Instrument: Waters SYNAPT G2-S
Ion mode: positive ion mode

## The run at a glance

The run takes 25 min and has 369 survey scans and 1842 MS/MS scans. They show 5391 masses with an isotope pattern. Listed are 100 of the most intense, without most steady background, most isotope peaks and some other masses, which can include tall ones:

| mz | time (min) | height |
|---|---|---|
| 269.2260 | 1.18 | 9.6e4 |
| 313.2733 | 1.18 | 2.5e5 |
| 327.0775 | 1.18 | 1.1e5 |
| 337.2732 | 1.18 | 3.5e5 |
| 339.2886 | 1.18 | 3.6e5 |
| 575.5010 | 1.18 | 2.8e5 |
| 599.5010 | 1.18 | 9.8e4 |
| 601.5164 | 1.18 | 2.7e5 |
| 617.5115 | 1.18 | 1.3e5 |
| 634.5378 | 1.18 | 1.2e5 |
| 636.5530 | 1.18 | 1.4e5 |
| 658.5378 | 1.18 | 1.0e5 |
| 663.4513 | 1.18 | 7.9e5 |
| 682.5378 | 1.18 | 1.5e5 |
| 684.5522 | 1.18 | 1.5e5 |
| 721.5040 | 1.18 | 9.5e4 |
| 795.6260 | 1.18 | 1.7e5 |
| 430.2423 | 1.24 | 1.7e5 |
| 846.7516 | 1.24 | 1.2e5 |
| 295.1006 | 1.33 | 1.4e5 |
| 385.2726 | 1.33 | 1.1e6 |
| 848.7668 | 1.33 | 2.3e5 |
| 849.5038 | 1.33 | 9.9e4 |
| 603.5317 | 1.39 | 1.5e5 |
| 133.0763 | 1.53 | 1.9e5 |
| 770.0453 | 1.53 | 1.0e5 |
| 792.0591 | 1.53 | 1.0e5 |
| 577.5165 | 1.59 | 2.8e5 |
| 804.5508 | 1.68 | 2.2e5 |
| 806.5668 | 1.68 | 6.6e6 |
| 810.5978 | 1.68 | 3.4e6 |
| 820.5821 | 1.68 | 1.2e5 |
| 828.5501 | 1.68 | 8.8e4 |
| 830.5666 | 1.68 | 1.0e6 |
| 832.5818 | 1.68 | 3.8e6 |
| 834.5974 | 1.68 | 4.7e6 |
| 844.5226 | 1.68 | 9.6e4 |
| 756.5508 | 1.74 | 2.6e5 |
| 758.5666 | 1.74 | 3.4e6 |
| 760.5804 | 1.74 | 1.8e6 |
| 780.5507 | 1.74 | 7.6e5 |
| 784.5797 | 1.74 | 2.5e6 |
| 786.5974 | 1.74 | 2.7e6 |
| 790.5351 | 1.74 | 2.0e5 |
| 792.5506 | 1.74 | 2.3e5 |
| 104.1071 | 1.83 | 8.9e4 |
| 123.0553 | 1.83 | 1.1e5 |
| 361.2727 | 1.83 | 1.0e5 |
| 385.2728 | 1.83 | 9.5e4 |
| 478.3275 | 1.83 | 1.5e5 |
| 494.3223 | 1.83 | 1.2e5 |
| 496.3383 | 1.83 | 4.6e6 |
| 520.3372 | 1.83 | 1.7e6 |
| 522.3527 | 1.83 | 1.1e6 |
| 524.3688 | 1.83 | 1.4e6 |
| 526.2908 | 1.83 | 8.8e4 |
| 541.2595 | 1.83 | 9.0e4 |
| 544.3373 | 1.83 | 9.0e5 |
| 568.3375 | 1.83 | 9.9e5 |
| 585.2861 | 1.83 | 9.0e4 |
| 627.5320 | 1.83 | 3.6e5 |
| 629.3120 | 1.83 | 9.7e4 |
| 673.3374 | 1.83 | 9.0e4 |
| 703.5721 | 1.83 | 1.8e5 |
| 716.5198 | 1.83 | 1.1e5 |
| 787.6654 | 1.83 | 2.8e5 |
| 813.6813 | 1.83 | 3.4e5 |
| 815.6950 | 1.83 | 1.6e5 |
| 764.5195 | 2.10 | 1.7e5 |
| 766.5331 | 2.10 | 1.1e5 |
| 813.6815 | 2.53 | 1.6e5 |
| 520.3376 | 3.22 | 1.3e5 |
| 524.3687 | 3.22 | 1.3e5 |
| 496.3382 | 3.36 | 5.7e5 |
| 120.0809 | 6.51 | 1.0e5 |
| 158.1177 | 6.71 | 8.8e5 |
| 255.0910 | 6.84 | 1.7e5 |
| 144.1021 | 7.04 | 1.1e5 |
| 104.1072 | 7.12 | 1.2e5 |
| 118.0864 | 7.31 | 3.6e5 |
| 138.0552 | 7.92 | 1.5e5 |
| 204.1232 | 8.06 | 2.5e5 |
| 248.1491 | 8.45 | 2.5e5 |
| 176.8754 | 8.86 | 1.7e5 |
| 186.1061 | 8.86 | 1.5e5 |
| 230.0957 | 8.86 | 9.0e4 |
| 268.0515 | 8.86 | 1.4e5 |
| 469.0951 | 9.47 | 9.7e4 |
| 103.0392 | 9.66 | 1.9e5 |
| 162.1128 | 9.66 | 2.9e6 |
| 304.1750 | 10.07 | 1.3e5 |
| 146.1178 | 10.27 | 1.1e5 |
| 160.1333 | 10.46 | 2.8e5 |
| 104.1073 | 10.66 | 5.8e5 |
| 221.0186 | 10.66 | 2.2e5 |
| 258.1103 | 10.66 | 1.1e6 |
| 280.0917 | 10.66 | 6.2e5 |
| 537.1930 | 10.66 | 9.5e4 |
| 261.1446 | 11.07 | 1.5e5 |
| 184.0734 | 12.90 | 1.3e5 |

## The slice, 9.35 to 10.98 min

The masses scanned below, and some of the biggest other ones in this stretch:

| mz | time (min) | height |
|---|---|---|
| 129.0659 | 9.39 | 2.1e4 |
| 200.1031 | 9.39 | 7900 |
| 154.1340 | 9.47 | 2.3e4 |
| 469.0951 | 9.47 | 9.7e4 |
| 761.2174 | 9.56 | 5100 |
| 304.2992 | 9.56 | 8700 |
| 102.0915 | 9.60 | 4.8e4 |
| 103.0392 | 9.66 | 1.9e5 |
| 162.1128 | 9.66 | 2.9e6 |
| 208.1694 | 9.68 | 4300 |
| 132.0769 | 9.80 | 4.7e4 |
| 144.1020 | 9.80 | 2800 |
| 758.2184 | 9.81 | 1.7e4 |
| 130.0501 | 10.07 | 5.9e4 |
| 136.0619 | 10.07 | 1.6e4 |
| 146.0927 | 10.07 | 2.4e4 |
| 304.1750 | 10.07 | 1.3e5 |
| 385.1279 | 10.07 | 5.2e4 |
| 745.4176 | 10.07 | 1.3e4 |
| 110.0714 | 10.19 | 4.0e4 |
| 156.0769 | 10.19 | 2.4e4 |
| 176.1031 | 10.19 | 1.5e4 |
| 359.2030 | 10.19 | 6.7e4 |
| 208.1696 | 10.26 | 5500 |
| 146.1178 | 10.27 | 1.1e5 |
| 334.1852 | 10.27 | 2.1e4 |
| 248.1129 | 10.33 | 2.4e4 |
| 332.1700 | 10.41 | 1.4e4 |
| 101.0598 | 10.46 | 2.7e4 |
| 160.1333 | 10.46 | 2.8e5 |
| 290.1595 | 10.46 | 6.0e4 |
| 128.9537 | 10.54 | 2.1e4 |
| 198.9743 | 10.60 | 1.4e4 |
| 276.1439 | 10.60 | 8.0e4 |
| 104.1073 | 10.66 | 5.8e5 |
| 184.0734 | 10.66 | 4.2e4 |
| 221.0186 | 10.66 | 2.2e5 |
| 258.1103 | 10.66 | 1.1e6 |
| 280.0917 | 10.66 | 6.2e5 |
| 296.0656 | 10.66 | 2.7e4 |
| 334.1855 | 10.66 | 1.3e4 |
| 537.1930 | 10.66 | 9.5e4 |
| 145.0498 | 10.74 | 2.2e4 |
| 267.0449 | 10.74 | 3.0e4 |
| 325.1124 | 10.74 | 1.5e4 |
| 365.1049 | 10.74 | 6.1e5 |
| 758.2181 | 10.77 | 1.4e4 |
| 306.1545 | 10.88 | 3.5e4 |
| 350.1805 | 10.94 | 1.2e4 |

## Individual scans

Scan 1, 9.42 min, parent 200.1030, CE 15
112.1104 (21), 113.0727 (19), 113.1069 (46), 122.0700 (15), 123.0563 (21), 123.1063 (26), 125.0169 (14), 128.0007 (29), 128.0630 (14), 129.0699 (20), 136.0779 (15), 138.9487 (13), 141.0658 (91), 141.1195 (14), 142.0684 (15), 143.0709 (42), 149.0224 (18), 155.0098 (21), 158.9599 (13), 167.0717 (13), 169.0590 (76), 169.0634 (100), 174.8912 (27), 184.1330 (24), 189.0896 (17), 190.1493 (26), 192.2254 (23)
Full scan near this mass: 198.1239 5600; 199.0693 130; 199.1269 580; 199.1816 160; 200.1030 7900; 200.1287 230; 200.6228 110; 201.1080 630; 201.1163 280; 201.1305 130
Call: By mass alone: 141.0658 C6H9N2O2+, 113.1069 C6H13N2+.

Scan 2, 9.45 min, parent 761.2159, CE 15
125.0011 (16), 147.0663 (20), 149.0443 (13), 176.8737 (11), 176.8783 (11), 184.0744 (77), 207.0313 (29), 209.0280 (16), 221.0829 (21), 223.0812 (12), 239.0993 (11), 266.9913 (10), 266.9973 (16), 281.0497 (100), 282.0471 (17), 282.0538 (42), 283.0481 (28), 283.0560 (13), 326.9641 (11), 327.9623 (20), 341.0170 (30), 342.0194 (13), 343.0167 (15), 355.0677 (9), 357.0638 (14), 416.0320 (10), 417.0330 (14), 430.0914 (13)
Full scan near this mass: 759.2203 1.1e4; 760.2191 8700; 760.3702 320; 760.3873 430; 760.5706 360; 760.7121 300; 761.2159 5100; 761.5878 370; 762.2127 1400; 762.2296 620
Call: Reads as siloxane background ion. A better scan would help confirm this.

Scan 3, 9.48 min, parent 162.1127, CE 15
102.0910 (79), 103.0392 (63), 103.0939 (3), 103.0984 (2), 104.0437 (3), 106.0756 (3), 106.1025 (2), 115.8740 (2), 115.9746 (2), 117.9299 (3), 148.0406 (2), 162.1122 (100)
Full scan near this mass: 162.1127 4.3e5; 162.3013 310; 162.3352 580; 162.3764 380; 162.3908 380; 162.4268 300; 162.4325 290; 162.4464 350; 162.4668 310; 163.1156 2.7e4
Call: The ion is C7H16NO3+. A better scan would help confirm this.
Peak formulas, by exact mass: 162.1122: C7H16NO3+ precursor | 103.0392: C4H7O3+ | 102.0910: C5H12NO+

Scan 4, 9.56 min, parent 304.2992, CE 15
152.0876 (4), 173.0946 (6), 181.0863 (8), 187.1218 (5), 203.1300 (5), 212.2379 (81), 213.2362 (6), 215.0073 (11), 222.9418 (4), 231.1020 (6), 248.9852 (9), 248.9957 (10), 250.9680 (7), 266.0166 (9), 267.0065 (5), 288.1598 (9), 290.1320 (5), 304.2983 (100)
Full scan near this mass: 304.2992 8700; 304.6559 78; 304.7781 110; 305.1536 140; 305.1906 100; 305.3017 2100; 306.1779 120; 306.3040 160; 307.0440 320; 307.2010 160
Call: Tentatively Benzododecinium, CCCCCCCCCCCC[N+](C)(C)Cc1ccccc1 or a related isomer (C21H38N, [M]+). Likely class: Benzene and substituted derivatives.
Candidates for C21H38N [M]+, with the chance of each: Benzododecinium, CCCCCCCCCCCC[N+](C)(C)Cc1ccccc1 43% | none of these 57%
Peak formulas, by exact mass: 304.2983: C21H38N+ precursor | 212.2379: C14H30N+

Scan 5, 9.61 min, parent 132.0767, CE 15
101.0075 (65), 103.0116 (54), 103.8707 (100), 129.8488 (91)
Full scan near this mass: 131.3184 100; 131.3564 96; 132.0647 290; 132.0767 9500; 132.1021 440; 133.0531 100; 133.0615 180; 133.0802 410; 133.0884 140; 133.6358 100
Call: Best ion formula, uncertain: C4H10N3O2+. Much of the strong signal is not assigned to this ion.

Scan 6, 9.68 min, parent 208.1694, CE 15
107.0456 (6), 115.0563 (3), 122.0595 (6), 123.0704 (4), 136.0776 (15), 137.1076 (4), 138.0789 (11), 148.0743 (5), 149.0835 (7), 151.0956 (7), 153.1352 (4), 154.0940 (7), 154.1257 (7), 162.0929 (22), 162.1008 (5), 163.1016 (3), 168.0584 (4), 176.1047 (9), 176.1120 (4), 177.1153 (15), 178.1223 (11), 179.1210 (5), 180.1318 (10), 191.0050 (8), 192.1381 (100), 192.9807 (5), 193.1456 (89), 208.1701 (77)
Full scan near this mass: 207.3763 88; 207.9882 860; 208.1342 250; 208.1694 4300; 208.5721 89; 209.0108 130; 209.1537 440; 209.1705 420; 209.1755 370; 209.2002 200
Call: Best ion formula, uncertain: C13H22NO+. A better scan would help confirm this.
Peak formulas, by exact mass: 208.1701: C13H22NO+ precursor | 193.1456: C12H19NO+• | 192.1381: C12H18NO+ | 178.1223: C11H16NO+ | 122.0595: C7H8NO+

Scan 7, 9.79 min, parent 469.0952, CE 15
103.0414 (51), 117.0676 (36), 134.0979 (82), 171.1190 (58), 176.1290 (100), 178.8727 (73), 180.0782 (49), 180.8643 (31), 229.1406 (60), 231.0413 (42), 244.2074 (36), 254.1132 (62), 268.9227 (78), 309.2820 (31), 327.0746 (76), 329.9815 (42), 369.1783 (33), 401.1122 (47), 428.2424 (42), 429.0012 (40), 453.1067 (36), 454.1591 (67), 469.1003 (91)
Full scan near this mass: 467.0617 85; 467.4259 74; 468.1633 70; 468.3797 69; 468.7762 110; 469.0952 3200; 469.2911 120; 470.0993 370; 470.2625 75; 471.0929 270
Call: Reads as inorganic or metal-containing ion. A better scan would help confirm this.

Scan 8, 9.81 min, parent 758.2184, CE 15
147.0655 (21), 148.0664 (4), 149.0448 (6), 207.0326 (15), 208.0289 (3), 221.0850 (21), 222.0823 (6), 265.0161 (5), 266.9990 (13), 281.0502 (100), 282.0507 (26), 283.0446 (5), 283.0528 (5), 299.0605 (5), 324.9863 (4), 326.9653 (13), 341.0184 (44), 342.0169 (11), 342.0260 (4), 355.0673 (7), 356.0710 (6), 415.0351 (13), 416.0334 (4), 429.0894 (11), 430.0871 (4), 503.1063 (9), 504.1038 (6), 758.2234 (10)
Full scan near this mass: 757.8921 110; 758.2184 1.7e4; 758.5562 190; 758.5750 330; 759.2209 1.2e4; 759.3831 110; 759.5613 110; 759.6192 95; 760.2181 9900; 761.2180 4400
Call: Reads as siloxane background ion.

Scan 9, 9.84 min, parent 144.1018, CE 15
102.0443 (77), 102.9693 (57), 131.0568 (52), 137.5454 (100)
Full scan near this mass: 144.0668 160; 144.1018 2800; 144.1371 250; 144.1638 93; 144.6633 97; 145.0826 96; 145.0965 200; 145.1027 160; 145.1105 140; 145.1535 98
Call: The ion is C7H14NO2+. Much of the strong signal is not assigned to this ion. The spectrum may be mixed.

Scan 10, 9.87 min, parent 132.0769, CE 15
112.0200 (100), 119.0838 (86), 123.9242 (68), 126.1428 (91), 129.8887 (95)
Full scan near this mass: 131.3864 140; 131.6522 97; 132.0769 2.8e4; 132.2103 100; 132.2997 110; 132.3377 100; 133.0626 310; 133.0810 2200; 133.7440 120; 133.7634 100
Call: Best ion formula, uncertain: C4H10N3O2+. Much of the strong signal is not assigned to this ion.

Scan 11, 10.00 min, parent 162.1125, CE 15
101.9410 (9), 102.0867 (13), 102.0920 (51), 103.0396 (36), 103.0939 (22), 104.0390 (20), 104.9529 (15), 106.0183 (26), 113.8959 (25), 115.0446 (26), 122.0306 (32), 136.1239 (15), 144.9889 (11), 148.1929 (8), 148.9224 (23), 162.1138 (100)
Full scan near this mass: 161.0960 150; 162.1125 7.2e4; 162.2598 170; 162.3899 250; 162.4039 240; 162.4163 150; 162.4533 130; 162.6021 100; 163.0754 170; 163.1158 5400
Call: The ion is C7H16NO3+. A better scan would help confirm this. Much of the strong signal is not assigned to this ion.

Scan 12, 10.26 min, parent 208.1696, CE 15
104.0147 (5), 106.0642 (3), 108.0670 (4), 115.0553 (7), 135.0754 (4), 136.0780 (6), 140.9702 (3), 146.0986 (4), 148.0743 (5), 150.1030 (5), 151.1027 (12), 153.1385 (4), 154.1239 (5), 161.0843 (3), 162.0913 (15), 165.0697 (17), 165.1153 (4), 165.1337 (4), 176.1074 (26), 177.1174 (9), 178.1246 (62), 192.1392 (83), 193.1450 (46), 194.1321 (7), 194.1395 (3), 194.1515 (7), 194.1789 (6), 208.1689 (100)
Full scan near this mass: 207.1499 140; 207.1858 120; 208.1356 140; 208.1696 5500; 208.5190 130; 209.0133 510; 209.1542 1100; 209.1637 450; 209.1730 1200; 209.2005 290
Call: Best ion formula, uncertain: C13H22NO+. This ion alone may not settle the call.

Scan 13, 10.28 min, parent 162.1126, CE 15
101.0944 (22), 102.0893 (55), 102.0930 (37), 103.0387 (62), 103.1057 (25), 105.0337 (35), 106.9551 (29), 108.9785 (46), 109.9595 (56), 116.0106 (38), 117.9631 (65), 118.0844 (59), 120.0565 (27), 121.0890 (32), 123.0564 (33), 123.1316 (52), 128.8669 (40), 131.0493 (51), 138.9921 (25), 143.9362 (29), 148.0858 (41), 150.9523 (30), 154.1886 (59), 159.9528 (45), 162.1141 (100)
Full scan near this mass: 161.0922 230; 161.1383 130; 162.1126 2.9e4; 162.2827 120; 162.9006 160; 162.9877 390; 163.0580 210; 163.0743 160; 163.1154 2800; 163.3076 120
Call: The ion is C7H16NO3+. A better scan would help confirm this. Much of the strong signal is not assigned to this ion.

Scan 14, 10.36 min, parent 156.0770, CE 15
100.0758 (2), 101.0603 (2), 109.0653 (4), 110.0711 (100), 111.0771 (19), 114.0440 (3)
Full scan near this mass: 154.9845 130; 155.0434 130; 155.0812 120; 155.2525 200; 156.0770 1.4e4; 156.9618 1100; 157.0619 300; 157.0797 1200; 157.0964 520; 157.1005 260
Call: Tentatively histidine, NC(Cc1c[nH]cn1)C(=O)O (C6H9N3O2, [M+H]+). Likely class: Carboxylic acids and derivatives.
Candidates for C6H9N3O2 [M+H]+, with the chance of each: histidine, NC(Cc1c[nH]cn1)C(=O)O 61% | Cc1ncc(N)n1CC(=O)O (in silico) 7% | none of these 32%
Peak formulas, by exact mass: 110.0711: C5H8N3+

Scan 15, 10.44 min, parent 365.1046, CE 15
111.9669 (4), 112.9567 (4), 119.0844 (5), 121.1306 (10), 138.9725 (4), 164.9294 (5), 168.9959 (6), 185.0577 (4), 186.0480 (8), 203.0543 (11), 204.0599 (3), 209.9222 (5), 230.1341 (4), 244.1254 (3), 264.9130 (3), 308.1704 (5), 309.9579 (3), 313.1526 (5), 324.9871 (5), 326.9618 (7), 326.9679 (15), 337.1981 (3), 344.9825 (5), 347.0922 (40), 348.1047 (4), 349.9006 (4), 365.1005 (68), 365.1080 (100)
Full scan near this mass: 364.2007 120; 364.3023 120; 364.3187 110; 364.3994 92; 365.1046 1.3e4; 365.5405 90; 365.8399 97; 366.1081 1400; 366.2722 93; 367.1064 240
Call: Best ion formula, uncertain: C12H22NaO11+.

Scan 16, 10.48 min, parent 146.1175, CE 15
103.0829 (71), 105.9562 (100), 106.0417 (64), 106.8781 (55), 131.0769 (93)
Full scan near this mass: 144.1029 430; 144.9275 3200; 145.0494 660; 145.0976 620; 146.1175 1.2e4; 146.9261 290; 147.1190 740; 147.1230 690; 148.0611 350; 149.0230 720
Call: Best ion formula, uncertain: C7H16NO2+. Much of the strong signal is not assigned to this ion.

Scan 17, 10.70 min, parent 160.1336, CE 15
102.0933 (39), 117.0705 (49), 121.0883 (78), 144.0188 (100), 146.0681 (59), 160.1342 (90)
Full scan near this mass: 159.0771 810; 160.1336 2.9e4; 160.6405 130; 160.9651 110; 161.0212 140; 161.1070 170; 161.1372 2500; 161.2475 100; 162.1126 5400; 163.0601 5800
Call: Best ion formula, uncertain: C8H18NO2+. A better scan would help confirm this. Much of the strong signal is not assigned to this ion.

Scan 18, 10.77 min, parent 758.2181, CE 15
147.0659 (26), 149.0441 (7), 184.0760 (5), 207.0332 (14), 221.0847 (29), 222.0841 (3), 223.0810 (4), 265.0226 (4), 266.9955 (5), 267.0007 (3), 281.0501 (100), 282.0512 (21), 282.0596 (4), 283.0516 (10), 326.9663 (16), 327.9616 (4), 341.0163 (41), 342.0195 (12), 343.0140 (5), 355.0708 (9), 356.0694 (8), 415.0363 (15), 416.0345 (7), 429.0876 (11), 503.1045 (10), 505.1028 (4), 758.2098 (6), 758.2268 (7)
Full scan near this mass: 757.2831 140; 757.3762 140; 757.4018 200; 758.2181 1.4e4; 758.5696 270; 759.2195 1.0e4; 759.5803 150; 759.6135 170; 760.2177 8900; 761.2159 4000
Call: Reads as siloxane background ion.

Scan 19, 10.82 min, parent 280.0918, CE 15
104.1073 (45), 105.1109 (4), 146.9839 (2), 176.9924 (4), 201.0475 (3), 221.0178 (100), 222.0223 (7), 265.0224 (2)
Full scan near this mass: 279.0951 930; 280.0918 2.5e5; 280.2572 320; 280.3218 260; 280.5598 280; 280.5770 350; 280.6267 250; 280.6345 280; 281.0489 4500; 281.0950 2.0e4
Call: Tentatively Glycero-3-phosphocholine, C[N+](C)(C)CCOP(=O)([O-])OCC(O)CO (C8H20NO6P, [M+Na]+). Likely class: Glycerophospholipids.
Candidates for C8H20NO6P [M+Na]+, with the chance of each: Glycero-3-phosphocholine, C[N+](C)(C)CCOP(=O)([O-])OCC(O)CO 67% | beta-glycerylphosphocholine, C[N+](C)(C)CCOP(=O)([O-])OC(CO)CO 9% | none of these 24%
Peak formulas, by exact mass: 221.0178: C5H11NaO6P+ | 176.9924: C3H7NaO5P+ | 104.1073: C5H14NO+

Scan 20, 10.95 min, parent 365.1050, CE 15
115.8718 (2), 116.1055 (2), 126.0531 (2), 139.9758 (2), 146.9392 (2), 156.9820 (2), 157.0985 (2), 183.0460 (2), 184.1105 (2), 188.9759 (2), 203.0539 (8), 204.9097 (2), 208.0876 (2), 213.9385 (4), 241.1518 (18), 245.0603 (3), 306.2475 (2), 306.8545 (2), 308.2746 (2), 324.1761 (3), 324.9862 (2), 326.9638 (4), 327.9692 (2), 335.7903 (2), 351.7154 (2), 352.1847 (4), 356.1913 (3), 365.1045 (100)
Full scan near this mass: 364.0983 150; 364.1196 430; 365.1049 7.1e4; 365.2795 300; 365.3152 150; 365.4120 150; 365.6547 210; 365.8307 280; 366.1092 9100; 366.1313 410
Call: Best ion formula, uncertain: C12H22NaO11+. A better scan would help confirm this.

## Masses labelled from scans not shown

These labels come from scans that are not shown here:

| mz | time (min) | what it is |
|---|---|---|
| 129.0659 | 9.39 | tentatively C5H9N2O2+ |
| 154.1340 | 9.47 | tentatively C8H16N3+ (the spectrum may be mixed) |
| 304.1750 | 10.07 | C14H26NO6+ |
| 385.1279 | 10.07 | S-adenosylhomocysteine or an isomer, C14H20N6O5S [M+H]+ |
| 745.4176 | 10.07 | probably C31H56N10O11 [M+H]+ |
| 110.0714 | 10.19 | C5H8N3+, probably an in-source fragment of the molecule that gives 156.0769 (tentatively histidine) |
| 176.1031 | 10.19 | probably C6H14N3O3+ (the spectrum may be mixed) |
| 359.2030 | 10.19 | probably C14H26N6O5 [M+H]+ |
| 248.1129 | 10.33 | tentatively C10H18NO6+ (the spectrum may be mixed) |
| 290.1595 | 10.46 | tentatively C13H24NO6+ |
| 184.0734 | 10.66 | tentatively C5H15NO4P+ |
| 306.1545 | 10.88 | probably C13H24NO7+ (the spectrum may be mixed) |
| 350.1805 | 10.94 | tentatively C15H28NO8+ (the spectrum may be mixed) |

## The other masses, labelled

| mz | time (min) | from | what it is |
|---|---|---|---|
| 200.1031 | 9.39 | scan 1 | unassigned |
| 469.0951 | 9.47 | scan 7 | probably an inorganic or metal-containing ion |
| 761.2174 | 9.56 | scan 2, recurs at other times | probably a siloxane background ion (perhaps background, or a peak's tail) |
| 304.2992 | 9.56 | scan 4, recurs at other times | tentatively Benzododecinium or an isomer, C21H38N [M]+, usually a lab contaminant (perhaps background, or a peak's tail) |
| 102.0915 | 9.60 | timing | probably an in-source fragment of the molecule that gives 162.1128 (C7H16NO3+) |
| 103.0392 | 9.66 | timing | probably an in-source fragment of the molecule that gives 162.1128 (C7H16NO3+) |
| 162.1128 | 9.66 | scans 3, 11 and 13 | probably C7H16NO3+ |
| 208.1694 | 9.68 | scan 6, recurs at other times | tentatively C13H22NO+ (perhaps background, or a peak's tail) |
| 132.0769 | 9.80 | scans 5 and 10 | tentatively C4H10N3O2+ (the spectrum may be mixed) |
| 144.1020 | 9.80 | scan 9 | probably C7H14NO2+ (the spectrum may be mixed) |
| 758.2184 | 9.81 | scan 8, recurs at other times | probably a siloxane background ion (perhaps background, or a peak's tail) |
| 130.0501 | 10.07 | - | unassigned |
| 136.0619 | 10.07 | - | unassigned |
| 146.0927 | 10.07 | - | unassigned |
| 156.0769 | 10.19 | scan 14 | tentatively histidine, C6H9N3O2 [M+H]+ |
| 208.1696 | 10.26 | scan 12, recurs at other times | tentatively C13H22NO+ (perhaps background, or a peak's tail) |
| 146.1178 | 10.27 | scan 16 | tentatively C7H16NO2+ (the spectrum may be mixed) |
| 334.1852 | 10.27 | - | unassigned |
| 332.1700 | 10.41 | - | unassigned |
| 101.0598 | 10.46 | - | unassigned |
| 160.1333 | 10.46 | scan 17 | tentatively C8H18NO2+ (the spectrum may be mixed) |
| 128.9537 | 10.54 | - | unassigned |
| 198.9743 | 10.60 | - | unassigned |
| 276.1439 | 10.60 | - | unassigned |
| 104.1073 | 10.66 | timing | probably an in-source fragment of the molecule that gives 280.0917 (tentatively Glycero-3-phosphocholine) |
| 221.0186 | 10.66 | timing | probably an in-source fragment of the molecule that gives 280.0917 (tentatively Glycero-3-phosphocholine) |
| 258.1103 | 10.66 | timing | probably [M+H]+ of the molecule that gives 280.0917 (tentatively Glycero-3-phosphocholine) |
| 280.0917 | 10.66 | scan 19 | tentatively Glycero-3-phosphocholine, C8H20NO6P [M+Na]+ |
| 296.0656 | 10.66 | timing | probably [M+K]+ of the molecule that gives 280.0917 (tentatively Glycero-3-phosphocholine) |
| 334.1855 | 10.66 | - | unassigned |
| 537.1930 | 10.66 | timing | probably [2M+Na]+ of the molecule that gives 280.0917 (tentatively Glycero-3-phosphocholine) |
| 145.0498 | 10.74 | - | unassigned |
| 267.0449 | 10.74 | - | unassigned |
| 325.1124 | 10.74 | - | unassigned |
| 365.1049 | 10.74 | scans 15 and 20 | tentatively C12H22NaO11+ |
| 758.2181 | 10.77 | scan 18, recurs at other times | probably a siloxane background ion (perhaps background, or a peak's tail) |

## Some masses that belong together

- At 10.19 min, 2 masses probably come from one molecule, tentatively histidine (C6H9N3O2): 156.0769 [M+H]+ and 110.0714 fragment.
- At 10.66 min, 6 masses probably come from one molecule, tentatively Glycero-3-phosphocholine (C8H20NO6P): 280.0917 [M+Na]+, 258.1103 [M+H]+, 296.0656 [M+K]+, 537.1930 [2M+Na]+, 104.1073 fragment and 221.0186 fragment.